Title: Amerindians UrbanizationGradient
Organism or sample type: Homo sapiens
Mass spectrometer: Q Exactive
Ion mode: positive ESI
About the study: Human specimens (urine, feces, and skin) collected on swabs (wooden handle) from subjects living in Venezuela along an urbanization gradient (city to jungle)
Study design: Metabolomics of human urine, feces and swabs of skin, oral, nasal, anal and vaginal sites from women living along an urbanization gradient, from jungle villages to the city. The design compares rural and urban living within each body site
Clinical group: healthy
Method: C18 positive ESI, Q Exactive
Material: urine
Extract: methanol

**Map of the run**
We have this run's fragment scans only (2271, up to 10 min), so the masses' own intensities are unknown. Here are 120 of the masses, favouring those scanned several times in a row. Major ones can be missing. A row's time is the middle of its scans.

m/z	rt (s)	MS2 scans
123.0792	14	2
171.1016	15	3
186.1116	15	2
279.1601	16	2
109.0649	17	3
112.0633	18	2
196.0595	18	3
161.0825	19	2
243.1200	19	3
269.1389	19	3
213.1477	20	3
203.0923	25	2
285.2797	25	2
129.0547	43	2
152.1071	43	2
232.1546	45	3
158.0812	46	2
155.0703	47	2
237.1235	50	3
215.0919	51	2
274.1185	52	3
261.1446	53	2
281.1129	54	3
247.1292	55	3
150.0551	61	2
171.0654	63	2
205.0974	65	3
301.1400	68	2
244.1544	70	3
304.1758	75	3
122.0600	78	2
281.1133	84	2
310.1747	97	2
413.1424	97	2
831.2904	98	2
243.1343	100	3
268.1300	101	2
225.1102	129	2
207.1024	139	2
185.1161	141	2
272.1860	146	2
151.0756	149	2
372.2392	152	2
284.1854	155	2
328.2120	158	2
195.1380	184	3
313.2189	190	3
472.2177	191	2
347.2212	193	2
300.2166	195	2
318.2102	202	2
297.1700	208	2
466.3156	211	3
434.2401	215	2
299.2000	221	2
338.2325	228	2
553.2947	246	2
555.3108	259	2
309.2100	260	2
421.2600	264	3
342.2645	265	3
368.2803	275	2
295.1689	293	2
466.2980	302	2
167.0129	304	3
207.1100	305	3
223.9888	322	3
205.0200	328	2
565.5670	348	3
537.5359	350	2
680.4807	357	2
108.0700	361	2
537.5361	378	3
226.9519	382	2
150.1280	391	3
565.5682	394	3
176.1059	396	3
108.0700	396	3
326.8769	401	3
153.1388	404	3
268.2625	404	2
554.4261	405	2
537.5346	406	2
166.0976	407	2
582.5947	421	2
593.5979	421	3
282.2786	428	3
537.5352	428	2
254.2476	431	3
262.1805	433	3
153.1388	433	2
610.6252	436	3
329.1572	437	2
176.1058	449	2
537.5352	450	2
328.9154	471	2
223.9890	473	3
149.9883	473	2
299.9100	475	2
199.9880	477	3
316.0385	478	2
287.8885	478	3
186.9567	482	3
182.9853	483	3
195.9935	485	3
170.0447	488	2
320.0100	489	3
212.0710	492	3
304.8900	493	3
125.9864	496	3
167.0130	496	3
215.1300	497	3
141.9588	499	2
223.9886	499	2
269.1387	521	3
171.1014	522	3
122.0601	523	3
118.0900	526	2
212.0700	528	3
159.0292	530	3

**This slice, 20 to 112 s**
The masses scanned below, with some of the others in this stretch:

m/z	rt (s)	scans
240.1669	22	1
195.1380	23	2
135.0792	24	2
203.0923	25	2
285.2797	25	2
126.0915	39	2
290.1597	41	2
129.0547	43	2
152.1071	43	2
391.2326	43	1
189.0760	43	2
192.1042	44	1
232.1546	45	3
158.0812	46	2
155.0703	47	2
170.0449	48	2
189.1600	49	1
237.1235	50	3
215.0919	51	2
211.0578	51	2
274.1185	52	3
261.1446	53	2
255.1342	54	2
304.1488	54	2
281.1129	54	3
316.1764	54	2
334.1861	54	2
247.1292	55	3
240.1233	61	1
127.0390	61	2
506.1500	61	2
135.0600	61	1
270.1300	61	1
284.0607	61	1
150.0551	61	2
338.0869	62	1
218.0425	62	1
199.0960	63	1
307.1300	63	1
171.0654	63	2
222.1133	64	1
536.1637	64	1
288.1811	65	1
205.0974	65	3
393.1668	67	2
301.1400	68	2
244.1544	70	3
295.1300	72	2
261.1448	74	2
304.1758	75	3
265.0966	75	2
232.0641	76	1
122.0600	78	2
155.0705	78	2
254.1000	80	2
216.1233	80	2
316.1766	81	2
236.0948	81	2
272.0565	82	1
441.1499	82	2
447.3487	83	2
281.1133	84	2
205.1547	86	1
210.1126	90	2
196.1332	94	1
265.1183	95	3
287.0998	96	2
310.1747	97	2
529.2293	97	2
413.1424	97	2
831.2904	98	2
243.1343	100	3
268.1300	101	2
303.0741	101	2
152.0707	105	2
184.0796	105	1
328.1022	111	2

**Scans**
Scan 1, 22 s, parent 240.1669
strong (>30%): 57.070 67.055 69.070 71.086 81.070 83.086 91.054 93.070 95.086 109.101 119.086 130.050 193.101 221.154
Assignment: Tentative composition C14H23O3+. What was isolated is the M+1 isotope of that ion.

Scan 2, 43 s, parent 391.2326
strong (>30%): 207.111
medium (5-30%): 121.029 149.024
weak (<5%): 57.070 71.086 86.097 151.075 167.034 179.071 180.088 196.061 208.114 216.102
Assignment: Tentative composition C18H32N4NaO4+.
Peak assignments:
  m/z 207.111 C9H16N2NaO2+ (loss of C9H16N2O2)
  m/z 149.024 C8H5O3+
  m/z 121.029 C7H5O2+

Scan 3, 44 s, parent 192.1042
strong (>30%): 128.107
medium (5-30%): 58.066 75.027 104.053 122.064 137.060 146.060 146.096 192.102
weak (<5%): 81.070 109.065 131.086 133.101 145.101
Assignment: Tentative composition C8H18NO2S+.
Peak assignments:
  m/z 128.107 C7H14NO+ (loss of CH4OS)
  m/z 122.064 C4H12NOS+ (loss of C4H6O)
  m/z 109.065 C7H9O+
  m/z 104.053 C4H10NS+ (loss of C4H8O2)
  m/z 75.027 C3H7S+ (loss of C5H11NO2)
  m/z 58.066 C3H8N+ (loss of C5H10O2S)

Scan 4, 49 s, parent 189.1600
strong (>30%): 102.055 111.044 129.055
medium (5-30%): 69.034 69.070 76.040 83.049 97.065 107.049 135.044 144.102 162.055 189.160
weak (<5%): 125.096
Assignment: Tentative composition C9H21N2O2+. Much of the strong signal is not assigned to this ion.

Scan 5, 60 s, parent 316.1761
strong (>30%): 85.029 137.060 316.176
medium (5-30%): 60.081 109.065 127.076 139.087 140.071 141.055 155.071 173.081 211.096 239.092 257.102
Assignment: Fragments are those of a acylcarnitine. Mass fits CAR 8:2;O2, C15H25NO6, as [M+H]+.
Peak assignments:
  m/z 316.176 precursor
  m/z 257.102 C12H17O6+ (loss of C3H9N)
  m/z 239.092 C12H15O5+
  m/z 211.096 C11H15O4+ (loss of C4H11NO2)
  m/z 173.081 C8H13O4+ (loss of C7H13NO2)
  m/z 155.071 C8H11O3+ (loss of C7H15NO3)
  m/z 141.055 C7H9O3+ (loss of C8H17NO3)
  m/z 140.071 C7H10NO2+ (loss of C8H16O4)
  m/z 137.060 C8H9O2+ (loss of C7H17NO4)
  m/z 127.076 C7H11O2+ (loss of C8H15NO4)
  m/z 109.065 C7H9O+
  m/z 85.029 C4H5O2+
  m/z 60.081 C3H10N+

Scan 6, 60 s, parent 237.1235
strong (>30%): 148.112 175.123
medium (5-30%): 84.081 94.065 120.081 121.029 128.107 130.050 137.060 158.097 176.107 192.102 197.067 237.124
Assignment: Ion formula C12H17N2O3+; adduct and structure open.
Structure candidates for C12H18N2O4 [M+H-H2O]+, most likely first:
  pyrraline, NC(CCCCn1c(C=O)ccc1CO)C(=O)O 0.25
  other 0.75
Peak assignments:
  m/z 237.124 precursor
  m/z 192.102 C11H14NO2+ (loss of CH3NO)
  m/z 176.107 C11H14NO+ (loss of CH3NO2)
  m/z 175.123 C11H15N2+ (loss of CH2O3)
  m/z 158.097 C11H12N+ (loss of CH5NO3)
  m/z 148.112 C10H14N+ (loss of C2H3NO3)
  m/z 137.060 C8H9O2+ (loss of C4H8N2O)
  m/z 130.050 C5H8NO3+ (loss of C7H9N)
  m/z 128.107 C7H14NO+ (loss of C5H3NO2)
  m/z 121.029 C7H5O2+ (loss of C5H12N2O)
  m/z 120.081 C8H10N+ (loss of C4H7NO3)
  m/z 94.065 C6H8N+ (loss of C6H9NO3)
  m/z 84.081 C5H10N+ (loss of C7H7NO3)

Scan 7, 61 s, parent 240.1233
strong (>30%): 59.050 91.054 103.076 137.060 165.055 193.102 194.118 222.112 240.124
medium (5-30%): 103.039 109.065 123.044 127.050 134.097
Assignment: Tentatively CC(CO)NC(Cc1ccc(O)cc1)C(=O)O (C12H17NO4, [M+H]+).
Structure candidates for C12H17NO4 [M+H]+, most likely first:
  CC(CO)NC(Cc1ccc(O)cc1)C(=O)O 0.52
  3-(4-hydroxyphenyl)-2-(2-hydroxypropylamino)propanoic acid, CC(O)CNC(Cc1ccc(O)cc1)C(=O)O 0.12
  other 0.36
Peak assignments:
  m/z 240.124 precursor
  m/z 222.112 C12H16NO3+ (loss of H2O)
  m/z 194.118 C11H16NO2+ (loss of CH2O2)
  m/z 165.055 C9H9O3+ (loss of C3H9NO)
  m/z 137.060 C8H9O2+ (loss of C4H9NO2)
  m/z 134.097 C9H12N+ (loss of C3H6O4)
  m/z 123.044 C7H7O2+ (loss of C5H11NO2)
  m/z 109.065 C7H9O+ (loss of C5H9NO3)
  m/z 103.076 C5H11O2+ (loss of C7H7NO2)
  m/z 103.039 C4H7O3+ (loss of C8H11NO)
  m/z 91.054 C7H7+ (loss of C5H11NO4)
  m/z 59.050 C3H7O+ (loss of C9H11NO3)

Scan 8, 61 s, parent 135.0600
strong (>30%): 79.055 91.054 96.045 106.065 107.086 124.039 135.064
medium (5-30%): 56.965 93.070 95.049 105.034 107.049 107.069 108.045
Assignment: Unassigned.

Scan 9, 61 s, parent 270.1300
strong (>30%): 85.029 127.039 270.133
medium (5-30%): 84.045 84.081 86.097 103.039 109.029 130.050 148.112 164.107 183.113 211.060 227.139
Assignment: Small ions: 130.050 C5H8NO3+, 103.039 C4H7O3+, 86.097 C5H12N+, 85.029 C4H5O2+, 84.081 C5H10N+, 84.045 C4H6NO+.

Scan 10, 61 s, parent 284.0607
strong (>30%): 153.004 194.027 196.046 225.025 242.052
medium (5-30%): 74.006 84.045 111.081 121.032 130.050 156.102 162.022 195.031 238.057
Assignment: Likely formula C9H17NO5S2 ([M+H]+, ion C9H18NO5S2+). Likely class: Carboxylic acids and derivatives.
Structure candidates for C9H17NO5S2 [M+H]+, most likely first:
  CC(=O)NC(CSCCCS(C)(=O)=O)C(=O)O (in silico) 0.13
  2-acetamido-3-(2-ethylsulfonylethylsulfanyl)propanoic acid, CCS(=O)(=O)CCSCC(NC(C)=O)C(=O)O 0.06
  other 0.81
Peak assignments:
  m/z 242.052 C7H16NO4S2+ (loss of C2H2O)
  m/z 238.057 C8H16NO3S2+ (loss of CH2O2)
  m/z 225.025 C7H13O4S2+ (loss of C2H5NO)
  m/z 196.046 C6H14NO2S2+ (loss of C3H4O3)
  m/z 194.027 C9H8NO2S+
  m/z 162.022 C5H8NO3S+ (loss of C4H10O2S)
  m/z 156.102 C8H14NO2+ (loss of CH4O3S2)
  m/z 153.004 C4H9O2S2+ (loss of C5H9NO3)
  m/z 130.050 C5H8NO3+ (loss of C4H10O2S2)
  m/z 121.032 C4H9O2S+ (loss of C5H9NO3S)
  m/z 111.081 C7H11O+ (loss of C2H7NO4S2)
  m/z 84.045 C4H6NO+
  m/z 74.006 C2H4NS+

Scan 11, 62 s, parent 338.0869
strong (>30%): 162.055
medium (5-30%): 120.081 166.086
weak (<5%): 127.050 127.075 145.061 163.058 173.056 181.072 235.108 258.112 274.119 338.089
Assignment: Likely formula C15H15NO8 ([M+H]+, ion C15H16NO8+). Likely class: Organooxygen compounds.
Peak assignments:
  m/z 338.089 precursor
  m/z 166.086 C9H12NO2+ (loss of C6H4O6)
  m/z 162.055 C9H8NO2+ (loss of C6H8O6)
  m/z 120.081 C8H10N+

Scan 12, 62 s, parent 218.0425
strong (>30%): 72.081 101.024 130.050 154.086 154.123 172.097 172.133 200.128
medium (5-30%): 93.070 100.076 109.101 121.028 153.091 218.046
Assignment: Tentative composition C9H9NNaO4+. Another ion of the same compound would help confirm this. Much of the strong signal is not assigned to this ion.

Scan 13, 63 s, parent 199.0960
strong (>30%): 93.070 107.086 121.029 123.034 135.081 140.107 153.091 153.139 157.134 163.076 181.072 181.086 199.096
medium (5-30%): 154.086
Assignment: Tentative composition C10H15O4+.
Peak assignments:
  m/z 199.096 precursor
  m/z 181.086 C10H13O3+ (loss of H2O)
  m/z 163.076 C10H11O2+ (loss of 2 H2O)
  m/z 153.091 C9H13O2+ (loss of CH2O2)
  m/z 135.081 C9H11O+ (loss of CH2O2 + H2O)
  m/z 121.029 C7H5O2+
  m/z 107.086 C8H11+ (loss of C2H4O4)
  m/z 93.070 C7H9+ (loss of C3H6O4)

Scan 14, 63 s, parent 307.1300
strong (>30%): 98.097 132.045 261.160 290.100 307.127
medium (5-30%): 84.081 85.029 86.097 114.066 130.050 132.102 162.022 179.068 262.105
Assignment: Small ions: 132.102 C6H14NO2+, 130.050 C5H8NO3+, 98.097 C6H12N+, 86.097 C5H12N+, 85.029 C4H5O2+, 84.081 C5H10N+. Often a marker: 86.097 (leucine or isoleucine immonium), 84.081 (lysine or pipecolate immonium); isomers are possible.

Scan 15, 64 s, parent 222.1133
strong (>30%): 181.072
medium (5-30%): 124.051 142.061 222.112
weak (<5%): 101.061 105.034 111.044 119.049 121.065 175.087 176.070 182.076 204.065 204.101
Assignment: Ion formula C12H16NO3+; adduct and structure open. This scan alone may not settle the call.

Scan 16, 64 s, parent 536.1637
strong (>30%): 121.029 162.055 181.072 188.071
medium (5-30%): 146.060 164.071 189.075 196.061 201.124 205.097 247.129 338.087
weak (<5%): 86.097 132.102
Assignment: Reads as siloxane background ion. This scan alone may not settle the call.

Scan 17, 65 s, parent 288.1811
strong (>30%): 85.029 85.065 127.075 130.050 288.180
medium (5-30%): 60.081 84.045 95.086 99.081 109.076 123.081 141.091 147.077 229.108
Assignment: [M+H]+ of CAR 7:1;O, C14H25NO5 (rule-based lipid annotation).
Peak assignments:
  m/z 288.180 precursor
  m/z 229.108 C11H17O5+ (loss of C3H9N)
  m/z 141.091 C8H13O2+ (loss of C6H13NO3)
  m/z 130.050 C5H8NO3+ (loss of C9H18O2)
  m/z 127.075 C7H11O2+ (loss of C7H15NO3)
  m/z 123.081 C8H11O+ (loss of C6H15NO4)
  m/z 99.081 C6H11O+ (loss of C8H15NO4)
  m/z 95.086 C7H11+ (loss of C7H15NO5)
  m/z 85.065 C5H9O+
  m/z 85.029 C4H5O2+
  m/z 84.045 C4H6NO+
  m/z 60.081 C3H10N+

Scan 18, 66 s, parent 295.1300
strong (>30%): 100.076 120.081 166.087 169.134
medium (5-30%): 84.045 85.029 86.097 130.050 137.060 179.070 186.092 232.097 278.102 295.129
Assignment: Level 3: C14H18N2O5 | [M+H]+ | Glutamylphenylalanine or isomer | NC(CCC(=O)NC(Cc1ccccc1)C(=O)O)C(=O)O. Compound class: Organic acids and derivatives > Carboxylic acids and derivatives.
Peak assignments:
  m/z 295.129 precursor
  m/z 278.102 C14H16NO5+ (loss of NH3)
  m/z 232.097 C13H14NO3+ (loss of CH5NO2)
  m/z 186.092 C12H12NO+ (loss of C2H7NO4)
  m/z 166.087 C9H12NO2+ (loss of C5H7NO3)
  m/z 130.050 C5H8NO3+ (loss of C9H11NO2)
  m/z 120.081 C8H10N+ (loss of C6H9NO5)
  m/z 84.045 C4H6NO+

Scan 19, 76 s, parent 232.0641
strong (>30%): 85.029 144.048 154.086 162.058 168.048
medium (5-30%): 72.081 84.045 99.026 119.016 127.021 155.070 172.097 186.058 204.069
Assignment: Ion formula C9H14NO4S+; adduct and structure open.
Structure candidates for C9H15NO5S [M+H-H2O]+, most likely first:
  CC(=O)NC(CSCC(C)C(=O)O)C(=O)O 0.07
  CC(=O)NC(CSCCCC(=O)O)C(=O)O (in silico) 0.03
  other 0.90
Peak assignments:
  m/z 204.069 C8H14NO3S+ (loss of CO)
  m/z 186.058 C8H12NO2S+ (loss of CH2O2)
  m/z 172.097 C8H14NO3+ (loss of COS)
  m/z 168.048 C8H10NOS+ (loss of CH2O2 + H2O)
  m/z 162.058 C6H12NO2S+ (loss of C3H2O2)
  m/z 155.070 C8H11O3+ (loss of CH3NOS)
  m/z 154.086 C8H12NO2+ (loss of CH2O2S)
  m/z 144.048 C6H10NOS+ (loss of C3H4O3)
  m/z 127.021 C6H7OS+ (loss of C3H7NO3)
  m/z 119.016 C4H7O2S+ (loss of C5H7NO2)
  m/z 99.026 C5H7S+ (loss of C4H7NO4)
  m/z 85.029 C4H5O2+ (loss of C5H9NO2S)
  m/z 84.045 C4H6NO+ (loss of C5H8O3S)
  m/z 72.081 C4H10N+ (loss of C5H4O4S)

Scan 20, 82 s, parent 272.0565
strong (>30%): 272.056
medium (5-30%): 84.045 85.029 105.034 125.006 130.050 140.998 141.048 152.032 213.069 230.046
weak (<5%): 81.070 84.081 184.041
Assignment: Likely formula C9H15NO5S ([M+Na]+, ion C9H15NNaO5S+). Likely class: Carboxylic acids and derivatives. Another ion of the same compound would help confirm this.
Peak assignments:
  m/z 272.056 precursor
  m/z 230.046 C7H13NNaO4S+ (loss of C2H2O)
  m/z 184.041 C6H11NNaO2S+ (loss of C3H4O3)
  m/z 152.032 C5H7NNaO3+ (loss of C4H8O2S)
  m/z 140.998 C4H6NaO2S+ (loss of C5H9NO3)
  m/z 130.050 C5H8NO3+ (loss of C4H7NaO2S)
  m/z 125.006 C6H5OS+
  m/z 105.034 C7H5O+
  m/z 85.029 C4H5O2+ (loss of C5H10NNaO3S)
  m/z 84.081 C5H10N+ (loss of C4H5NaO5S)
  m/z 84.045 C4H6NO+ (loss of C5H9NaO4S)
  m/z 81.070 C6H9+ (loss of C3H6NNaO5S)

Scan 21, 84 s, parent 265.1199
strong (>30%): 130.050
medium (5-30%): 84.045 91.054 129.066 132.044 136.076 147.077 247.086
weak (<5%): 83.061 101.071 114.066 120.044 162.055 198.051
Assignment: Likely formula C13H16N2O4 ([M+H]+, ion C13H17N2O4+).
Structure candidates for C13H16N2O4 [M+H]+, most likely first:
  Phenylacetylglutamine, NC(=O)CCC(NC(=O)Cc1ccccc1)C(=O)O 0.10
  other 0.90
Peak assignments:
  m/z 162.055 C9H8NO2+ (loss of C4H9NO2)
  m/z 147.077 C5H11N2O3+ (loss of C8H6O)
  m/z 136.076 C8H10NO+ (loss of C5H7NO3)
  m/z 132.044 C8H6NO+ (loss of C5H11NO3)
  m/z 130.050 C5H8NO3+ (loss of C8H9NO)
  m/z 129.066 C5H9N2O2+ (loss of C8H8O2)
  m/z 120.044 C7H6NO+ (loss of C6H11NO3)
  m/z 91.054 C7H7+ (loss of C6H10N2O4)
  m/z 84.045 C4H6NO+ (loss of C9H11NO3)
  m/z 83.061 C4H7N2+ (loss of C9H10O4)

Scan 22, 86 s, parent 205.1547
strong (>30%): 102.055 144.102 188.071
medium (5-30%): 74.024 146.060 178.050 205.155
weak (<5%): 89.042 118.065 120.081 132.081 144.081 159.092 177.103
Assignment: Likely formula C9H20N2O3 ([M+H]+, ion C9H21N2O3+). Likely class: Carboxylic acids and derivatives.
Peak assignments:
  m/z 205.155 precursor
  m/z 144.102 C7H14NO2+ (loss of C2H7NO)
  m/z 120.081 C8H10N+
  m/z 102.055 C4H8NO2+ (loss of C5H13NO)
  m/z 74.024 C2H4NO2+ (loss of C7H17NO)

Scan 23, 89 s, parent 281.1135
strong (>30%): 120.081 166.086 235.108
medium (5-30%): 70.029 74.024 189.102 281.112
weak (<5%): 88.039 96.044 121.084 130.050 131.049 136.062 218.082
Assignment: Ion formula C13H17N2O5+; adduct and structure open.
Peak assignments:
  m/z 281.112 precursor
  m/z 235.108 C12H15N2O3+ (loss of CH2O2)
  m/z 218.082 C12H12NO3+ (loss of CH5NO2)
  m/z 189.102 C11H13N2O+ (loss of C2H4O4)
  m/z 166.086 C9H12NO2+ (loss of C4H5NO3)
  m/z 130.050 C5H8NO3+ (loss of C8H9NO2)
  m/z 120.081 C8H10N+ (loss of C5H7NO5)
  m/z 74.024 C2H4NO2+
  m/z 70.029 C3H4NO+

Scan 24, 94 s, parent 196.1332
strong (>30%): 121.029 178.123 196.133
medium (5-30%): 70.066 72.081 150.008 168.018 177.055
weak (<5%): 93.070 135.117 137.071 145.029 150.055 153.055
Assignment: Ion formula C11H18NO2+; adduct and structure open.
Peak assignments:
  m/z 196.133 precursor
  m/z 178.123 C11H16NO+ (loss of H2O)
  m/z 135.117 C10H15+ (loss of CH3NO2)
  m/z 93.070 C7H9+ (loss of C4H9NO2)
  m/z 72.081 C4H10N+ (loss of C7H8O2)
  m/z 70.066 C4H8N+ (loss of C7H10O2)

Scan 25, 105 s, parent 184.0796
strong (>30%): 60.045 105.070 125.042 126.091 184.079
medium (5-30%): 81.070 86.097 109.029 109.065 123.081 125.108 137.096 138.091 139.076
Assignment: Likely formula C9H13NOS ([M+H]+, ion C9H14NOS+).
Peak assignments:
  m/z 184.079 precursor
  m/z 138.091 C8H12NO+ (loss of CH2S)
  m/z 137.096 C9H13O+ (loss of HNS)
  m/z 126.091 C7H12NO+ (loss of C2H2S)
  m/z 125.042 C7H9S+ (loss of C2H5NO)
  m/z 123.081 C8H11O+ (loss of CH3NS)
  m/z 109.065 C7H9O+ (loss of C2H5NS)
  m/z 105.070 C8H9+ (loss of CH5NOS)
  m/z 86.097 C5H12N+ (loss of C4H2OS)
  m/z 81.070 C6H9+ (loss of C3H5NOS)
  m/z 60.045 C2H6NO+ (loss of C7H8S)

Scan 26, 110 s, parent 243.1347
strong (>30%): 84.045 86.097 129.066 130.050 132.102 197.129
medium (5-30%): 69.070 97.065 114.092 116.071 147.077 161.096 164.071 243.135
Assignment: Ion formula C11H19N2O4+; adduct and structure open. Likely class: Carboxylic acids and derivatives.
Peak assignments:
  m/z 243.135 precursor
  m/z 197.129 C10H17N2O2+ (loss of CH2O2)
  m/z 164.071 C9H10NO2+
  m/z 147.077 C5H11N2O3+ (loss of C6H8O)
  m/z 132.102 C6H14NO2+ (loss of C5H5NO2)
  m/z 130.050 C5H8NO3+ (loss of C6H11NO)
  m/z 129.066 C5H9N2O2+ (loss of C6H10O2)
  m/z 116.071 C5H10NO2+ (loss of C6H9NO2)
  m/z 114.092 C6H12NO+ (loss of C5H7NO3)
  m/z 97.065 C6H9O+ (loss of C5H10N2O3)
  m/z 86.097 C5H12N+ (loss of C6H7NO4)
  m/z 84.045 C4H6NO+ (loss of C7H13NO3)
  m/z 69.070 C5H9+ (loss of C6H10N2O4)

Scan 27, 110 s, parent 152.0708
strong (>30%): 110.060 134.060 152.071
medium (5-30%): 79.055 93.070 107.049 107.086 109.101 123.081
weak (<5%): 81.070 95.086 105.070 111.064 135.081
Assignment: Ion formula C8H10NO2+; adduct and structure open.
Peak assignments:
  m/z 152.071 precursor
  m/z 134.060 C8H8NO+ (loss of H2O)
  m/z 110.060 C6H8NO+ (loss of C2H2O)
  m/z 107.049 C7H7O+ (loss of CH3NO)
  m/z 93.070 C7H9+ (loss of CHNO2)
  m/z 81.070 C6H9+ (loss of C2HNO2)
  m/z 79.055 C6H7+ (loss of C2H3NO2)

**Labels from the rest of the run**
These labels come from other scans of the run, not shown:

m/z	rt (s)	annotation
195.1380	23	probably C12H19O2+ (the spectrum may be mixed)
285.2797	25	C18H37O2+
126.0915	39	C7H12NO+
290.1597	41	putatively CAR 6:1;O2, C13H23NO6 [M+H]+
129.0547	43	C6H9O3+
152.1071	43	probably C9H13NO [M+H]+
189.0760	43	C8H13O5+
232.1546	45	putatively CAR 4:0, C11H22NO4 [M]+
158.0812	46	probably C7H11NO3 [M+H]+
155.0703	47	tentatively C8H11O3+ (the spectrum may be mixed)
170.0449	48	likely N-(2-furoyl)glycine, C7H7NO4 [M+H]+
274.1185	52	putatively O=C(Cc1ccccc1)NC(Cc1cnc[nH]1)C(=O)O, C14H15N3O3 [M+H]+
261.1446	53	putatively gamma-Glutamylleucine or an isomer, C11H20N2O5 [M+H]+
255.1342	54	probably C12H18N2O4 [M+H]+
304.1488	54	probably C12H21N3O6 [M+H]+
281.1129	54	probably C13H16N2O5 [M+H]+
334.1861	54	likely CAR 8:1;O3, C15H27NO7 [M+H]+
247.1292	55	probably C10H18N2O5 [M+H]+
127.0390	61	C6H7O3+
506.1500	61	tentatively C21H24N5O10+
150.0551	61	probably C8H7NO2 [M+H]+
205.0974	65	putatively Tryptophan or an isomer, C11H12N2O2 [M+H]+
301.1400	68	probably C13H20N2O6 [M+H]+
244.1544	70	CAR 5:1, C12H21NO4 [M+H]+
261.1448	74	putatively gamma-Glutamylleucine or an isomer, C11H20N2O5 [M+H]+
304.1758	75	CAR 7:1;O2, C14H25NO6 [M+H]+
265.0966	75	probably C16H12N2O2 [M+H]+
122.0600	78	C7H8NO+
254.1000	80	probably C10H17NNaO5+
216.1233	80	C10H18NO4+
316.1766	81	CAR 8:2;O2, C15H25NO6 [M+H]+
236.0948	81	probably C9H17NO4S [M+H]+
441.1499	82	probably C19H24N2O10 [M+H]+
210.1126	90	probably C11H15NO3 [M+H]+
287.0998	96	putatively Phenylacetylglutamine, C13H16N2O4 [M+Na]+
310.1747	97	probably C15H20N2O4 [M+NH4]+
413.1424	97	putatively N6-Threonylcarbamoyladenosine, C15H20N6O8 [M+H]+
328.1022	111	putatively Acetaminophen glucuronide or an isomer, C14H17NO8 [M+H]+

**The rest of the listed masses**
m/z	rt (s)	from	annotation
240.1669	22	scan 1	perhaps an isotope peak of C14H23O3+
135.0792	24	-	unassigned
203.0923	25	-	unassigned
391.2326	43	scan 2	tentatively C18H32N4NaO4+
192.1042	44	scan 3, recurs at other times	tentatively C8H18NO2S+ (perhaps background, or a peak's tail)
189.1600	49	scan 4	tentatively C9H21N2O2+ (the spectrum may be mixed)
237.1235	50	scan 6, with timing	probably [M+H-H2O]+ of the molecule that gives 255.1342 (C12H18N2O4)
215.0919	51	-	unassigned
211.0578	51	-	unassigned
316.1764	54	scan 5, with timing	CAR 8:2;O2, C15H25NO6 [M+H]+, though it may just be [M+H-H2O]+ of the molecule that gives 334.1861 (likely CAR 8:1;O3)
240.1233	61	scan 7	tentatively CC(CO)NC(Cc1ccc(O)cc1)C(=O)O, C12H17NO4 [M+H]+
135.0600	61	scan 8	unassigned
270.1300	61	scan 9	unassigned
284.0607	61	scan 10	probably C9H17NO5S2 [M+H]+
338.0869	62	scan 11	probably C15H15NO8 [M+H]+
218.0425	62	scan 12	tentatively C9H9NNaO4+ (the spectrum may be mixed)
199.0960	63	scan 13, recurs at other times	tentatively C10H15O4+ (perhaps background, or a peak's tail)
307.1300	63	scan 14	unassigned
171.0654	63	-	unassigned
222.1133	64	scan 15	probably C12H16NO3+
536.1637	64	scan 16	probably a siloxane background ion
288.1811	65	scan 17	CAR 7:1;O, C14H25NO5 [M+H]+
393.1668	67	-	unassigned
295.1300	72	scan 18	tentatively Glutamylphenylalanine or an isomer, C14H18N2O5 [M+H]+
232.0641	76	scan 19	C9H14NO4S+
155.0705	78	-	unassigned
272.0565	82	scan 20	probably C9H15NO5S [M+Na]+
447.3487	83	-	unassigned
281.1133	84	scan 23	C13H17N2O5+
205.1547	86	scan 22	probably C9H20N2O3 [M+H]+
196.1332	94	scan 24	C11H18NO2+
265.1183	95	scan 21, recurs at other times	probably C13H16N2O4 [M+H]+ (perhaps background, or a peak's tail)
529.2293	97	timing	probably [2M+H]+ of the molecule that gives 287.0998 (putatively Phenylacetylglutamine)
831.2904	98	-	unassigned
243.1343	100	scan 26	C11H19N2O4+
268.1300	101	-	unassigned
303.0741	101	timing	probably [M+K]+ of the molecule that gives 287.0998 (putatively Phenylacetylglutamine)
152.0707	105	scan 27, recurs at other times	C8H10NO2+ (perhaps background, or a peak's tail)
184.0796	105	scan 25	probably C9H13NOS [M+H]+

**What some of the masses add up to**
- At 54 s, 2 masses probably come from one molecule, C12H18N2O4: 255.1342 [M+H]+ and 237.1235 [M+H-H2O]+.
- At 96 s, 3 masses probably come from one molecule, putatively Phenylacetylglutamine (C13H16N2O4): 287.0998 [M+Na]+, 303.0741 [M+K]+ and 529.2293 [2M+H]+.